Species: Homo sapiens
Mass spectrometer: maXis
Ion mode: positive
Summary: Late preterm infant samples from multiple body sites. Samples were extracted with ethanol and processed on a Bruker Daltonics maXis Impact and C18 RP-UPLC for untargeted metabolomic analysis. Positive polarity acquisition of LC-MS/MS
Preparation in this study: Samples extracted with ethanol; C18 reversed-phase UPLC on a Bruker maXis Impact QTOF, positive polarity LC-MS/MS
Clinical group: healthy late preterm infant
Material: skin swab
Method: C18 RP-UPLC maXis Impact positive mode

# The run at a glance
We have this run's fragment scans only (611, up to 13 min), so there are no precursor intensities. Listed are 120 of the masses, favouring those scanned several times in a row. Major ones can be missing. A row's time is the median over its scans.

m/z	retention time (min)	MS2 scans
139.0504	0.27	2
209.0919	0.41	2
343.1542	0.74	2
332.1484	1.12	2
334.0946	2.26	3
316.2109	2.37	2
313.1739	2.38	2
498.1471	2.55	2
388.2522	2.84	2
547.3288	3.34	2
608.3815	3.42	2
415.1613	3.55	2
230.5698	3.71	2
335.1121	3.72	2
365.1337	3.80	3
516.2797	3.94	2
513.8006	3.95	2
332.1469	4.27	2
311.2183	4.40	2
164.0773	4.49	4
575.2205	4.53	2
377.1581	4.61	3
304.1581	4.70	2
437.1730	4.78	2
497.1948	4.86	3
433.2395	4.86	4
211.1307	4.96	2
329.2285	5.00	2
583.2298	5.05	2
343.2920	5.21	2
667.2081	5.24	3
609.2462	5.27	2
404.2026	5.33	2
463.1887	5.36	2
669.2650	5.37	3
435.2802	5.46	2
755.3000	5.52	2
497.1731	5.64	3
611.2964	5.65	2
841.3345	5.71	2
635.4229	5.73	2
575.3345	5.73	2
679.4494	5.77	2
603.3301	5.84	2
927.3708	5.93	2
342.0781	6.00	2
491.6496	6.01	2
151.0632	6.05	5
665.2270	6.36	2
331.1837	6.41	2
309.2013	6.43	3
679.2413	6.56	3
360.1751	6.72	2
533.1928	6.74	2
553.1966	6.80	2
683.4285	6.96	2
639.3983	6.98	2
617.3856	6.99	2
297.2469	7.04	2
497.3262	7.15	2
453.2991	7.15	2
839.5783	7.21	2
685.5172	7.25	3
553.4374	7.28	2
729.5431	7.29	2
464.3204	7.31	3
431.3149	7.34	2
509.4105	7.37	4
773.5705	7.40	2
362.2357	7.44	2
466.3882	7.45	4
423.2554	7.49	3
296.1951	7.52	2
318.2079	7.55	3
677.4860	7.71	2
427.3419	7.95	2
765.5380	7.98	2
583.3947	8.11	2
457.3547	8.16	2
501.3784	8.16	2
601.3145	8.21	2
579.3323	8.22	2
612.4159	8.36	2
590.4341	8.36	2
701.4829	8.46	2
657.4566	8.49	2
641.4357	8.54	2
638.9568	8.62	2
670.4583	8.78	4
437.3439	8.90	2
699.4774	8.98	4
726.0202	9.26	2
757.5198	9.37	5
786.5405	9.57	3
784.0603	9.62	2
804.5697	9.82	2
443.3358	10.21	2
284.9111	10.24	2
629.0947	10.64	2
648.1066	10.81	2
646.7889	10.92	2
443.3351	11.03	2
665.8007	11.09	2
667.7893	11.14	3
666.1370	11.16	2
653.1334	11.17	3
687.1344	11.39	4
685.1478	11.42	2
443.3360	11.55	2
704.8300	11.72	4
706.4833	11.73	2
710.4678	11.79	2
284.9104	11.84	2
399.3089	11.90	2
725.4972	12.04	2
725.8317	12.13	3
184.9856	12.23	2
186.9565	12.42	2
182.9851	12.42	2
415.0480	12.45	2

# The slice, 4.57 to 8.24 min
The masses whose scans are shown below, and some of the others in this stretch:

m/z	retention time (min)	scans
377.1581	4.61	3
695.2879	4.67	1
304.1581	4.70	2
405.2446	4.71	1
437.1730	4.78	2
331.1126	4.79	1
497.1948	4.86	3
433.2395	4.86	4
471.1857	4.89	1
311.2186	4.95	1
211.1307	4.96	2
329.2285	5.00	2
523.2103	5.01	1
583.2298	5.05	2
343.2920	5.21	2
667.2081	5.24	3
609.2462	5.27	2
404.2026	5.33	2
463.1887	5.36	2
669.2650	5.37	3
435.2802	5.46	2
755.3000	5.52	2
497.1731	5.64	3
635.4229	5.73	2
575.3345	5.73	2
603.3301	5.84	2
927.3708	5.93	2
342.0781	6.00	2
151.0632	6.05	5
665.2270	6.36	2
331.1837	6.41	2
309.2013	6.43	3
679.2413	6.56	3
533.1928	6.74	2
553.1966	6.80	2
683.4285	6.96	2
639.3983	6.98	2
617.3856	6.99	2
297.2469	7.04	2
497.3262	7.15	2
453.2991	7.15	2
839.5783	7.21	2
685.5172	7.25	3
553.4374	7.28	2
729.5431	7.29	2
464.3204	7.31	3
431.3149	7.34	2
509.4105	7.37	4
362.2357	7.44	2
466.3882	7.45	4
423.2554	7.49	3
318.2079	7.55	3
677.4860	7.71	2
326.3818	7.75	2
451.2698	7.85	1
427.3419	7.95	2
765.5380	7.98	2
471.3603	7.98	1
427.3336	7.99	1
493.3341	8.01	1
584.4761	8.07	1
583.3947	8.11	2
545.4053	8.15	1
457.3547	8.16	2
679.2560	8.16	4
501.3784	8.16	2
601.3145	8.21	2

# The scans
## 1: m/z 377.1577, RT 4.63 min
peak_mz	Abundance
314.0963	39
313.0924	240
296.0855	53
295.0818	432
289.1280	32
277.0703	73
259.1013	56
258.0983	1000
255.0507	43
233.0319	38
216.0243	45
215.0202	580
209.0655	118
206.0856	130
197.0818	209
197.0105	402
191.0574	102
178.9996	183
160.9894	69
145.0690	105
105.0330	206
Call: Candidate ion formulas, none certain: C16H29N2O4S2+, score 0.10. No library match.

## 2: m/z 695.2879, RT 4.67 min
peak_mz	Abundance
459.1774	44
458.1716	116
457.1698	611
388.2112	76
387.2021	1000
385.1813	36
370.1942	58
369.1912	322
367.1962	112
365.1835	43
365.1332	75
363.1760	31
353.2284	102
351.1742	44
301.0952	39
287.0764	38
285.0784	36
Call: Candidate ion formulas, none certain: C41H43O10+, score 0.16. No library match.

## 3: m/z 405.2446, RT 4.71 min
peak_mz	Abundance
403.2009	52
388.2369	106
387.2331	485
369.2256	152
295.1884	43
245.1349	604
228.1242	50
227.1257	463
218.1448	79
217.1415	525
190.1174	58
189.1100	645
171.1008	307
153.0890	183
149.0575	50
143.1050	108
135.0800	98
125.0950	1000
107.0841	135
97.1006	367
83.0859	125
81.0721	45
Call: Tentative composition C20H37O8+.
Peak assignments:
369.2256: C20H33O6+ (2 H2O lost)
295.1884: C17H27O4+
227.1257: C12H19O4+
217.1415: C11H21O4+
171.1008: C9H15O3+
143.1050: C8H15O2+
135.0800: C9H11O+
125.0950: C8H13O+
107.0841: C8H11+
97.1006: C7H13+
83.0859: C6H11+

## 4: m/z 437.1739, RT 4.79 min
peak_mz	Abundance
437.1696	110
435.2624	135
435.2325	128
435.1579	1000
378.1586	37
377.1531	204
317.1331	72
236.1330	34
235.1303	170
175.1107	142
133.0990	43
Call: C20H30NaO9+; most likely C20H30O9 as [M+Na]+. No structure assigned. Some main peaks are unassigned, so the spectrum may be mixed.

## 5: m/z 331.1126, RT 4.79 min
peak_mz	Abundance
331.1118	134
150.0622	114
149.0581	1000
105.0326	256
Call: C16H20NaO6+; most likely C16H20O6 as [M+Na]+. No structure assigned. Confidence 0.84.
Structure candidates for C16H20O6 [M+Na]+, most likely first:
2-[2-(2-prop-2-enoyloxyethoxy)ethoxy]ethyl benzoate, C=CC(=O)OCCOCCOCCOC(=O)c1ccccc1 (0.09)
CCOC(=O)CC1(C2(c3ccccc3)OCCO2)OCCO1 (0.08)
something else (0.83)

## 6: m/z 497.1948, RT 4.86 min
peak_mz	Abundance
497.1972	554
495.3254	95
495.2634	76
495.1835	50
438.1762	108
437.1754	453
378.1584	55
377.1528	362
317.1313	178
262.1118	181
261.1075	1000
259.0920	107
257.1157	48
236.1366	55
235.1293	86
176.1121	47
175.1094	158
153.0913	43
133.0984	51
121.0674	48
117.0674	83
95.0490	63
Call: Likely metal adduct ion. Confidence 0.51.

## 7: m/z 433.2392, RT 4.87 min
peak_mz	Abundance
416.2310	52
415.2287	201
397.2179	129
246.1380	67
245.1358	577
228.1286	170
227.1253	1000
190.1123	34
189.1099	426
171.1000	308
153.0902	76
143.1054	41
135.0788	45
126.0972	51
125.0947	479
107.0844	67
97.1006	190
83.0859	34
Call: Tentative composition C21H37O9+. A better scan would help confirm this. Some main peaks are unassigned, so the spectrum may be mixed.

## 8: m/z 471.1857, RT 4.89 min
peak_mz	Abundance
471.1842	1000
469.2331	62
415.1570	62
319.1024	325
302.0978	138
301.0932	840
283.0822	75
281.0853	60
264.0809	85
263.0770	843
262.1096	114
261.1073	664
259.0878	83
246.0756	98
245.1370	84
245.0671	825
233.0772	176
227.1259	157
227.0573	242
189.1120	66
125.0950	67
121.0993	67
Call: Formula: undetermined. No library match.

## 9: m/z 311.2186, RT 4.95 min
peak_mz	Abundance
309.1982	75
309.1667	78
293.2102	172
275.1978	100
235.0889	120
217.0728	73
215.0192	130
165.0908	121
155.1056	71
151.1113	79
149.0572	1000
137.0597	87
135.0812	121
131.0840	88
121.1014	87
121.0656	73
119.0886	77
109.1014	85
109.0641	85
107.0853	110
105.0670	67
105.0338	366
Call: C18H31O4+; most likely C18H30O4 as [M+H]+. No structure assigned. Some main peaks are unassigned, so the spectrum may be mixed.

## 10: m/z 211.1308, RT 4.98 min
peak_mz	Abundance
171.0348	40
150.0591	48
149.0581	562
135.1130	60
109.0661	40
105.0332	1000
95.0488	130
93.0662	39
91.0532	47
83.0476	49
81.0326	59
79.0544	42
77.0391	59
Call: C12H19O3+; most likely C12H18O3 as [M+H]+. No structure assigned. A better scan would help confirm this. Confidence 0.71.
Peak assignments:
109.0661: C7H9O+
105.0332: C7H5O+
95.0488: C6H7O+
91.0532: C7H7+
83.0476: C5H7O+
81.0326: C5H5O+
79.0544: C6H7+
77.0391: C6H5+

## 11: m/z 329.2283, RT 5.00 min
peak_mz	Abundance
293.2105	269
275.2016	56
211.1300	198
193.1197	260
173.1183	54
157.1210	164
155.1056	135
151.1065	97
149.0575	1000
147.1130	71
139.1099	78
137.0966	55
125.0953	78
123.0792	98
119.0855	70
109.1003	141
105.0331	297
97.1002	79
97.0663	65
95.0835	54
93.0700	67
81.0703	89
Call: Ion formula C18H33O5+; adduct and structure open. Some main peaks are unassigned, so the spectrum may be mixed.

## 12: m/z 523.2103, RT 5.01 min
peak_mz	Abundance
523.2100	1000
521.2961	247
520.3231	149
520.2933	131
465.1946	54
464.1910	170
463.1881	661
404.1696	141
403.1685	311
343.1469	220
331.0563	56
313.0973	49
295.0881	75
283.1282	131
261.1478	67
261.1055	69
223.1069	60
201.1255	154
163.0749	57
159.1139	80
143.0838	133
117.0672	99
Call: Tentative composition C24H36NaO11+. A better scan would help confirm this. Some main peaks are unassigned, so the spectrum may be mixed.

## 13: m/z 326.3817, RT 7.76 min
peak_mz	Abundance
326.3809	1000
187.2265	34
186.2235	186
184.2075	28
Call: Likely Didecyl-dimethylammonium, CCCCCCCCCC[N+](C)(C)CCCCCCCCCC or a close isomer (C22H48N, [M]+). A better scan would help confirm this. Confidence 0.70.
Peak assignments:
326.3809: C22H48N+ (precursor)
186.2235: C12H28N+
184.2075: C12H26N+

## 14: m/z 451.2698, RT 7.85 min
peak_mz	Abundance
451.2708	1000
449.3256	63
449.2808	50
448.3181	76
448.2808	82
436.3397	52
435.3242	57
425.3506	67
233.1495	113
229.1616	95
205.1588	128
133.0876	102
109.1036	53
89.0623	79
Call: Tentative composition C23H40NaO7+. Another ion of the same compound would help confirm this.

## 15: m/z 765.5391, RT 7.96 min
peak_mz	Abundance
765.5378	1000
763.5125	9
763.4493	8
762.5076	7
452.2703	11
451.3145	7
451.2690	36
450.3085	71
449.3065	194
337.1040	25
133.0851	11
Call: Tentative composition C42H79NaO8P+. Another ion of the same compound would help confirm this. Confidence 0.78.

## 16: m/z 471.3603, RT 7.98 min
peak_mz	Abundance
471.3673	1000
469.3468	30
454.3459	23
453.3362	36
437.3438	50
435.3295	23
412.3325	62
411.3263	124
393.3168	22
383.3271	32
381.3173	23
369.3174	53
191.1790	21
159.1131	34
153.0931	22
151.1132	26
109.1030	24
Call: Mass differences fit C6H6 to 393.3168. By mass alone: 109.1030 C8H13+. Candidate ion formulas, none certain: C29H47N2O3+, score 0.12. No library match.

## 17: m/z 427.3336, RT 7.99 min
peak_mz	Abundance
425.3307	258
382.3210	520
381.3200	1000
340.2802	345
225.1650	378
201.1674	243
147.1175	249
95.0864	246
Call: By mass alone: 95.0864 C7H11+. Candidate ion formulas, none certain: C27H43N2O2+, score 0.24. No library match.

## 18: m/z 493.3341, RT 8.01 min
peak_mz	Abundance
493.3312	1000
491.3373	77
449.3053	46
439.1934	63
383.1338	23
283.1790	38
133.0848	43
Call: Tentative composition C30H46NaO4+. Another ion of the same compound would help confirm this.

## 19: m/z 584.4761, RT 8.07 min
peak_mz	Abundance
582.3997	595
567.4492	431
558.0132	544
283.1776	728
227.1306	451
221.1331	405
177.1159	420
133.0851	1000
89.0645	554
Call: Tentative composition C30H66NO9+. Confidence 0.80.
Peak assignments:
567.4492: C30H63O9+ (NH3 lost)
283.1776: C12H27O7+
221.1331: C17H17+
133.0851: C6H13O3+

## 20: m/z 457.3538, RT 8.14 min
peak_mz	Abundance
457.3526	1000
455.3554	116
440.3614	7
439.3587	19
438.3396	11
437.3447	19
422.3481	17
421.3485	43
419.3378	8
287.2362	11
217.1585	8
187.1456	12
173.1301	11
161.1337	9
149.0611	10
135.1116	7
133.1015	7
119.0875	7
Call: Tentative composition C30H47O3+. What was isolated is the M+2 isotope of that ion. Confidence 0.55.

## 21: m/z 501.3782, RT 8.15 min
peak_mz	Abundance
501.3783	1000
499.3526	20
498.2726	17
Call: Tentative composition C26H54NaO7+. Another ion of the same compound would help confirm this.

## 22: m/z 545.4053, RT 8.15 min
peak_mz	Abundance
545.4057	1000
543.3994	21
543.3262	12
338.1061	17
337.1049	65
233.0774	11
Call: Tentative composition C28H58NaO8+. Another ion of the same compound would help confirm this.

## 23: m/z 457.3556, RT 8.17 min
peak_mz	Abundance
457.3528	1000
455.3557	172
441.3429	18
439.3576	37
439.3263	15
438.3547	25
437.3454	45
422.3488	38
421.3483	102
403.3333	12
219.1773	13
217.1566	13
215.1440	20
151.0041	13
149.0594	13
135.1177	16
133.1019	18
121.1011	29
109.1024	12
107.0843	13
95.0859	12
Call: Tentative composition C30H47O3+. What was isolated is the M+2 isotope of that ion. Confidence 0.50.

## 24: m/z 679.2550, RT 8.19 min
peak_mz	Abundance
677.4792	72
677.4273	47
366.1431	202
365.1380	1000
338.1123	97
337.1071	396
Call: Candidate ion formulas, none certain: C40H39O10+, score 0.16. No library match.

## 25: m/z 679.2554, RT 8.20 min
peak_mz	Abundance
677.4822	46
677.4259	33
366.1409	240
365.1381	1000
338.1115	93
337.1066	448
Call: Candidate ion formulas, none certain: C40H39O10+, score 0.14. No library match.

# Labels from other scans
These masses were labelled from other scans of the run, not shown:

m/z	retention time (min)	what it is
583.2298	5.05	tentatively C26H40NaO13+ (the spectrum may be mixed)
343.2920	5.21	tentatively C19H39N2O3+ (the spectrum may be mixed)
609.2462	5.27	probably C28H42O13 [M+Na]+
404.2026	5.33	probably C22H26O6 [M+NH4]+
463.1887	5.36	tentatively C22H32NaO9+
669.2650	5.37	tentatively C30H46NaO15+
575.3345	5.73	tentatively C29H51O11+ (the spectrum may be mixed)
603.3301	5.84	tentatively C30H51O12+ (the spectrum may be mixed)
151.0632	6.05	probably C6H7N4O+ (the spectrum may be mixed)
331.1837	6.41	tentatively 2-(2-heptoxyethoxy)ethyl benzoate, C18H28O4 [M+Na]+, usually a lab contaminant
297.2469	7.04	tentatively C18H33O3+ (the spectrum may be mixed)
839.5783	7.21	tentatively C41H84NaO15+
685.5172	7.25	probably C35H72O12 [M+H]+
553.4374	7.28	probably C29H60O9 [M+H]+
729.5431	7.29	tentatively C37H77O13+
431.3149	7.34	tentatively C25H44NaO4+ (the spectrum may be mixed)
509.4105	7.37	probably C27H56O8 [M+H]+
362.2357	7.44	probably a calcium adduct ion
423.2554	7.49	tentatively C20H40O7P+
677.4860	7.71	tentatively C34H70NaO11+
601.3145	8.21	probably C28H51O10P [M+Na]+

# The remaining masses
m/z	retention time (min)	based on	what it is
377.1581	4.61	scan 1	no label
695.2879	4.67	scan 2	no label
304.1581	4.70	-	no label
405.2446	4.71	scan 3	tentatively C20H37O8+
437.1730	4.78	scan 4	probably C20H30O9 [M+Na]+ (the spectrum may be mixed)
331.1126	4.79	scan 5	probably C16H20O6 [M+Na]+
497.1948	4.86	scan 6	probably a metal adduct ion
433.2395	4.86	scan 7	tentatively C21H37O9+ (the spectrum may be mixed)
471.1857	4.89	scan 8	no label
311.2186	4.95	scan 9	probably C18H30O4 [M+H]+ (the spectrum may be mixed)
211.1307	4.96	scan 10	probably C12H18O3 [M+H]+
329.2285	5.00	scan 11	probably C18H33O5+ (the spectrum may be mixed)
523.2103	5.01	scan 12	tentatively C24H36NaO11+ (the spectrum may be mixed)
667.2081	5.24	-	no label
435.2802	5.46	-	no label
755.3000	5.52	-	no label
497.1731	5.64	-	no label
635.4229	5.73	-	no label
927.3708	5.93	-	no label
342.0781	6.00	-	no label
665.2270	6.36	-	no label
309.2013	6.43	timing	probably [M+H]+ of the molecule that gives 331.1837 (tentatively 2-(2-heptoxyethoxy)ethyl benzoate), usually a lab contaminant
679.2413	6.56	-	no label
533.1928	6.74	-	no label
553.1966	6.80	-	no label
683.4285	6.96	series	likely an ethoxylated polymer, one of a series with steps of C2H4O
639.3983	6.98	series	likely an ethoxylated polymer, one of a series with steps of C2H4O
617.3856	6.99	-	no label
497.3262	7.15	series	likely an ethoxylated polymer, one of a series with steps of C2H4O
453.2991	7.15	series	likely an ethoxylated polymer, one of a series with steps of C2H4O
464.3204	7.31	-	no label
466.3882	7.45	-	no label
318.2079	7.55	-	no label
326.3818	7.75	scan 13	likely Didecyl-dimethylammonium or an isomer, C22H48N [M]+, usually a lab contaminant
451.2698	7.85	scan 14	tentatively C23H40NaO7+
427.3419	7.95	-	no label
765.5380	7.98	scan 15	tentatively C42H79NaO8P+
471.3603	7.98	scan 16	no label
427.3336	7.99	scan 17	no label
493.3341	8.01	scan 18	tentatively C30H46NaO4+
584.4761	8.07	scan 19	tentatively C30H66NO9+
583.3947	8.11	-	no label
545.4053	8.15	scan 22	tentatively C28H58NaO8+
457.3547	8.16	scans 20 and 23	perhaps an isotope peak of C30H47O3+
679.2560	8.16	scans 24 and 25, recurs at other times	no label (perhaps background, or a peak's tail)
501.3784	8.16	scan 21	tentatively C26H54NaO7+

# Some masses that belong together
- At 6.41 min, 2 masses probably come from one molecule, tentatively 2-(2-heptoxyethoxy)ethyl benzoate (C18H28O4), usually a lab contaminant: 331.1837 [M+Na]+ and 309.2013 [M+H]+.